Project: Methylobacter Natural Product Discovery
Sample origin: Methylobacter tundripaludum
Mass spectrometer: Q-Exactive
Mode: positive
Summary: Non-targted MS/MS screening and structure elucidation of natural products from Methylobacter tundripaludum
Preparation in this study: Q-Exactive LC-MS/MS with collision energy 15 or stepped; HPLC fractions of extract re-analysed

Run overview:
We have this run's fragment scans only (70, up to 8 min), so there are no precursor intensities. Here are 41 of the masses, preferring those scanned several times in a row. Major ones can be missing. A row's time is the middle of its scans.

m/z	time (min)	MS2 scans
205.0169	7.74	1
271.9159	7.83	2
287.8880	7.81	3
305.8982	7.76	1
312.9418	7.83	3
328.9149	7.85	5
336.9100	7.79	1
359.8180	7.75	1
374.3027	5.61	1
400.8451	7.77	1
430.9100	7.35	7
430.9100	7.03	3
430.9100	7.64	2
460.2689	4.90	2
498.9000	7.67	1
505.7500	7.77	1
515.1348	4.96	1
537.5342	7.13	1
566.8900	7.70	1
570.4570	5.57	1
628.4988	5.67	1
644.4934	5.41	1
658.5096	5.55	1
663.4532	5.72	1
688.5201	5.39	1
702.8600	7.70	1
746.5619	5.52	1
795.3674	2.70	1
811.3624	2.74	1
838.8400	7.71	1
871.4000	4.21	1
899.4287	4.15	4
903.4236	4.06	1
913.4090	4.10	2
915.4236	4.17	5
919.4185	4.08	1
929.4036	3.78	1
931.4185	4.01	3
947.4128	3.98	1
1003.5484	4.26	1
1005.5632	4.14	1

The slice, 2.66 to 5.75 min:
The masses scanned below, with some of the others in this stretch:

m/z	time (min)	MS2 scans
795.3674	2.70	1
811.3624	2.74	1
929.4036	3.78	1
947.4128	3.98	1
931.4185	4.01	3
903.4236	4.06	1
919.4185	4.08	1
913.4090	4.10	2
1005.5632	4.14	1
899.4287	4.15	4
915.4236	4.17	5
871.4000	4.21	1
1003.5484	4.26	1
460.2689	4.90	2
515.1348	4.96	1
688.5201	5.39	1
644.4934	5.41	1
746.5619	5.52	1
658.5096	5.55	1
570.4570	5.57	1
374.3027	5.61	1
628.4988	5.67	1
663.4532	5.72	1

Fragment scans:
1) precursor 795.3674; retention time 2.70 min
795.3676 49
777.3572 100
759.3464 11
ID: Neutral losses: H2O to 777.3572, 2 H2O to 759.3464. Formula: undetermined. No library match.

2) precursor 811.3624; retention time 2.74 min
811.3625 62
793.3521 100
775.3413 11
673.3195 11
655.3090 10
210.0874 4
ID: Neutral losses: H2O to 793.3521, 2 H2O to 775.3413. Formula: undetermined. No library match.

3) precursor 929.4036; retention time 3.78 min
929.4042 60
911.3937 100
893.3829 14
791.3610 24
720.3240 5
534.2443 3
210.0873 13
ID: Ion C46H57N8O13+, likely [M+H]+ of C46H56N8O13; structure open. A better scan would help confirm this. Estimated probability 0.76.
Annotated peaks: 210.0873: C9H12N3O3+ | 893.3829: C46H53N8O11+ (loss of 2 H2O) | 911.3937: C46H55N8O12+ (loss of H2O) | 929.4042: precursor

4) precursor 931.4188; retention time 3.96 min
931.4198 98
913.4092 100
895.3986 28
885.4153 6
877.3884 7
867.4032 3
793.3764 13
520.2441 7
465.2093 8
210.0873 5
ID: Neutral losses: H2O to 913.4092, 2 H2O to 895.3986. Formula: undetermined. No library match.

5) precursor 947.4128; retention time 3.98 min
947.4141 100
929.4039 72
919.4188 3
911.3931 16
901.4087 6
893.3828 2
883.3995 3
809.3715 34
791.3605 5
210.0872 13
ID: Ion C46H59N8O14+, likely [M+H]+ of C46H58N8O14; structure open. Estimated probability 0.73.
Annotated peaks: 210.0872: C9H12N3O3+ | 901.4087: C45H57N8O12+ (loss of CH2O2) | 911.3931: C46H55N8O12+ (loss of 2 H2O) | 919.4188: C45H59N8O13+ (loss of CO) | 929.4039: C46H57N8O13+ (loss of H2O) | 947.4141: precursor

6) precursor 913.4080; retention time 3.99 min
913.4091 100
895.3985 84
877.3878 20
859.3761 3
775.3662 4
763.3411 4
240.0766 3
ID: Ion C46H57N8O12+, likely [M+H]+ of C46H56N8O12; structure open. A better scan would help confirm this. Estimated probability 0.72.
Annotated peaks: 877.3878: C46H53N8O10+ (loss of 2 H2O) | 895.3985: C46H55N8O11+ (loss of H2O) | 913.4091: precursor

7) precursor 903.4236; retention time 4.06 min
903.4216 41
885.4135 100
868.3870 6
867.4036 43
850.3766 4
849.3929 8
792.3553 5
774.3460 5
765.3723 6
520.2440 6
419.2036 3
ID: Neutral losses: H2O to 885.4135, 2 H2O to 867.4036. Formula: undetermined. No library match.

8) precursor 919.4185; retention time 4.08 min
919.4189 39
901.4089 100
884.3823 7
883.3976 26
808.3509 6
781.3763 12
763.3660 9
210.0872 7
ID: Tentative composition C45H59N8O13+. Another ion of the same compound would help confirm this. Estimated probability 0.52.
Annotated peaks: 210.0872: C9H12N3O3+ | 808.3509: C39H50N7O12+ (loss of C6H9NO) | 883.3976: C45H55N8O11+ (loss of 2 H2O) | 884.3823: C45H54N7O12+ (loss of H2O + NH3) | 901.4089: C45H57N8O12+ (loss of H2O) | 919.4189: precursor

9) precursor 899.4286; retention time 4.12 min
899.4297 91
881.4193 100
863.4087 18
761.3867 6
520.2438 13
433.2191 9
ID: Tentative composition C46H59N8O11+. Estimated probability 0.66.
Annotated peaks: 863.4087: C46H55N8O9+ (loss of 2 H2O) | 881.4193: C46H57N8O10+ (loss of H2O) | 899.4297: precursor

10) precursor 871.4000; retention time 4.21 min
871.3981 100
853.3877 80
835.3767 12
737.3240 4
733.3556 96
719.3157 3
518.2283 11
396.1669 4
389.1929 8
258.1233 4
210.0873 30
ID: Ion C44H55N8O11+, likely [M+H]+ of C44H54N8O11; structure open. Estimated probability 0.89.
Annotated peaks: 210.0873: C9H12N3O3+ | 737.3240: C35H45N8O10+ (loss of C9H10O) | 835.3767: C44H51N8O9+ (loss of 2 H2O) | 853.3877: C44H53N8O10+ (loss of H2O) | 871.3981: precursor

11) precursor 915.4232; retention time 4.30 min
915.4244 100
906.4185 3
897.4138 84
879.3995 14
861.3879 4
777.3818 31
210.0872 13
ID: Ion C46H59N8O12+, likely [M+H]+ of C46H58N8O12; structure open. Estimated probability 0.75.
Candidates for C46H58N8O12 [M+H]+, with the chance of each: 15% CC(C=Cc1ccccc1)=CC=CC(C)C(O)C(O)C1NC(=O)CC(O)CNC(=O)CNC(=O)C(Cc2c[nH]c3ccccc23)NC(=O)CN(C)C(=O)CC2(O)NC(=O)CC2NC(=O)C1O | 85% not listed
Annotated peaks: 210.0872: C9H12N3O3+ | 879.3995: C46H55N8O10+ (loss of 2 H2O) | 897.4138: C46H57N8O11+ (loss of H2O) | 915.4244: precursor

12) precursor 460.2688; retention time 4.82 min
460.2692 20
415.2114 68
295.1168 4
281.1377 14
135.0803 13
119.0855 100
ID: Tentative composition C26H38NO6+. Estimated probability 0.59.
Annotated peaks: 119.0855: C9H11+ | 135.0803: C9H11O+ | 281.1377: C15H21O5+ (loss of C11H17NO) | 295.1168: C15H19O6+ (loss of C11H19N) | 415.2114: C24H31O6+ (loss of C2H7N) | 460.2692: precursor

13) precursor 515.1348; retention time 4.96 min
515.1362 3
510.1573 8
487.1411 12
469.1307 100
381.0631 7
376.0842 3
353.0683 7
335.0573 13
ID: Neutral losses: CO to 487.1411, CH2O2 to 469.1307. Candidate ion formulas, none certain: C24H28NaO9S+, score 0.08. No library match.

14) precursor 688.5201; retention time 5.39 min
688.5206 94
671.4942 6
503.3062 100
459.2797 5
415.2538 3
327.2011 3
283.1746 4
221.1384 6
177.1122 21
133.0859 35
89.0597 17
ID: Ion C34H74NO12+, likely [M+NH4]+ of C34H70O12; structure open. Estimated probability 0.85. Likely class: Organooxygen compounds.
Candidates for C34H70O12 [M+NH4]+, with the chance of each: 36% CCCCCCCCCCCCOCCOCCOCCOCCOCCOCCOCCOCCOCCOCCOCCO | 4% CCCCCCCCCCC(C)OCCOCCOCCOCCOCCOCCOCCOCCOCCOCCOCCO (in silico) | 60% not listed
Annotated peaks: 89.0597: C4H9O2+ | 133.0859: C6H13O3+ | 177.1122: C8H17O4+ | 221.1384: C10H21O5+ | 283.1746: C12H27O7+ | 459.2797: C20H43O11+ | 503.3062: C22H47O12+ (loss of C12H27N) | 671.4942: C34H71O12+ (loss of NH3) | 688.5206: precursor

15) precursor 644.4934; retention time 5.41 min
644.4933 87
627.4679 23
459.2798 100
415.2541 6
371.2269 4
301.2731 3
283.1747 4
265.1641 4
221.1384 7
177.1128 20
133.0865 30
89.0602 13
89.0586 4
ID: Tentatively CCCCCCCCCCCCOCCOCCOCCOCCOCCOCCOCCOCCOCCOCCO or a related isomer (C32H66O11, [M+NH4]+). Estimated probability 0.51. Likely class: Organooxygen compounds.
Annotated peaks: 89.0602: C4H9O2+ | 133.0865: C6H13O3+ | 177.1128: C8H17O4+ | 221.1384: C10H21O5+ | 415.2541: C18H39O10+ | 459.2798: C20H43O11+ (loss of C12H27N) | 627.4679: C32H67O11+ (loss of NH3) | 644.4933: precursor

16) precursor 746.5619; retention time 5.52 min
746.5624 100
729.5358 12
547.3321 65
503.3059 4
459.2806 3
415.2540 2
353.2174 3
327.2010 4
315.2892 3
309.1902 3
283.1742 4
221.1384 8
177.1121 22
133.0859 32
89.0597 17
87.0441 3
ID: Ion C37H80NO13+, likely [M+NH4]+ of C37H76O13; structure open. Estimated probability 0.73. Likely class: Organooxygen compounds.
Candidates for C37H76O13 [M+NH4]+, with the chance of each: 9% CCCCCCCCCCCCCOCCOCCOCCOCCOCCOCCOCCOCCOCCOCCOCCOCCO | 6% CCCCCCCCCCCC(C)OCCOCCOCCOCCOCCOCCOCCOCCOCCOCCOCCOCCO (in silico) | 85% not listed
Annotated peaks: 87.0441: C4H7O2+ | 89.0597: C4H9O2+ | 133.0859: C6H13O3+ | 177.1121: C8H17O4+ | 221.1384: C10H21O5+ | 283.1742: C12H27O7+ | 309.1902: C14H29O7+ | 315.2892: C19H39O3+ | 327.2010: C14H31O8+ | 353.2174: C16H33O8+ | 459.2806: C20H43O11+ | 503.3059: C22H47O12+ | 547.3321: C24H51O13+ (loss of C13H29N) | 729.5358: C37H77O13+ (loss of NH3) | 746.5624: precursor

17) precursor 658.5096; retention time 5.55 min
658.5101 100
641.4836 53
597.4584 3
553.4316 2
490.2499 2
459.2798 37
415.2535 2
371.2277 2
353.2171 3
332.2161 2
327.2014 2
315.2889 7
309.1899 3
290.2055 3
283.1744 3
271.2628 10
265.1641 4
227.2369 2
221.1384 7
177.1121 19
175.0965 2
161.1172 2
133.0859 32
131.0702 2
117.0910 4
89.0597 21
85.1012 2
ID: Ion C33H72NO11+, likely [M+NH4]+ of C33H68O11; structure open. Estimated probability 0.96. Likely class: Organooxygen compounds.
Candidates for C33H68O11 [M+NH4]+, with the chance of each: 26% C13-Alcohol-10-ethoxylate, CCCCCCCCCCCCCOCCOCCOCCOCCOCCOCCOCCOCCOCCOCCO | 9% CC(C)CCCCCCCCCCOCCOCCOCCOCCOCCOCCOCCOCCOCCOCCO | 65% not listed
Annotated peaks: 89.0597: C4H9O2+ | 117.0910: C6H13O2+ | 133.0859: C6H13O3+ | 177.1121: C8H17O4+ | 221.1384: C10H21O5+ | 265.1641: C12H25O6+ | 271.2628: C17H35O2+ | 283.1744: C12H27O7+ | 309.1899: C14H29O7+ | 315.2889: C19H39O3+ | 327.2014: C14H31O8+ | 353.2171: C16H33O8+ | 459.2798: C20H43O11+ (loss of C13H29N) | 597.4584: C31H65O10+ (loss of C2H7NO) | 641.4836: C33H69O11+ (loss of NH3) | 658.5101: precursor

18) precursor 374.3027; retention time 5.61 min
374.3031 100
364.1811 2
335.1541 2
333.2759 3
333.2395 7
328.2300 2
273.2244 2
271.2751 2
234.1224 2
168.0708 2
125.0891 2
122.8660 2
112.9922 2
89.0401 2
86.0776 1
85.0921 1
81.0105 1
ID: The ion is C22H41NNaO2+. Another ion of the same compound would help confirm this.

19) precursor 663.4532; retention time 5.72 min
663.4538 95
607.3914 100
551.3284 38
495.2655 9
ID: [M+H]+ of C42H63O4P; probably Tris(2,4-di-tert-butylphenyl)phosphate, CC(C)(C)c1ccc(OP(=O)(Oc2ccc(C(C)(C)C)cc2C(C)(C)C)Oc2ccc(C(C)(C)C)cc2C(C)(C)C)c(C(C)(C)C)c1 or a near isomer. Estimated probability 0.77. Likely class: Organic phosphoric acids and derivatives.
Candidates for C42H63O4P [M+H]+, with the chance of each: 44% Tris(2,4-di-tert-butylphenyl)phosphate, CC(C)(C)c1ccc(OP(=O)(Oc2ccc(C(C)(C)C)cc2C(C)(C)C)Oc2ccc(C(C)(C)C)cc2C(C)(C)C)c(C(C)(C)C)c1 | 56% not listed
Annotated peaks: 495.2655: C30H40O4P+ (loss of C12H24) | 551.3284: C34H48O4P+ (loss of C8H16) | 607.3914: C38H56O4P+ (loss of C4H8) | 663.4538: precursor

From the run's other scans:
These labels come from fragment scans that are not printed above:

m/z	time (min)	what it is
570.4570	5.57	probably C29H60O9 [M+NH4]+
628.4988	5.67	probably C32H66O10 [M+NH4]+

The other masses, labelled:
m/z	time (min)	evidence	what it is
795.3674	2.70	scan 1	unknown
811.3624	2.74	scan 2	unknown
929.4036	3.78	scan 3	probably C46H56N8O13 [M+H]+
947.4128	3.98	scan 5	probably C46H58N8O14 [M+H]+
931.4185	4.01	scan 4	unknown
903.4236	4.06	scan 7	unknown
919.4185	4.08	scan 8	tentatively C45H59N8O13+
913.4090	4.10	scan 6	probably C46H56N8O12 [M+H]+
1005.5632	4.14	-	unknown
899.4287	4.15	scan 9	tentatively C46H59N8O11+
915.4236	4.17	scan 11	probably C46H58N8O12 [M+H]+
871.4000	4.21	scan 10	probably C44H54N8O11 [M+H]+
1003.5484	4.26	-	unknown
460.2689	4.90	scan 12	tentatively C26H38NO6+
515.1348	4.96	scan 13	unknown
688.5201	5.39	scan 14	probably C34H70O12 [M+NH4]+
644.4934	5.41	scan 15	tentatively CCCCCCCCCCCCOCCOCCOCCOCCOCCOCCOCCOCCOCCOCCO or an isomer, C32H66O11 [M+NH4]+, usually a lab contaminant
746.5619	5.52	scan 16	probably C37H76O13 [M+NH4]+
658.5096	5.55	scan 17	probably C33H68O11 [M+NH4]+
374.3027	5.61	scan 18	probably C22H41NNaO2+
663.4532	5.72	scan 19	likely Tris(2,4-di-tert-butylphenyl)phosphate or an isomer, C42H63O4P [M+H]+, usually a lab contaminant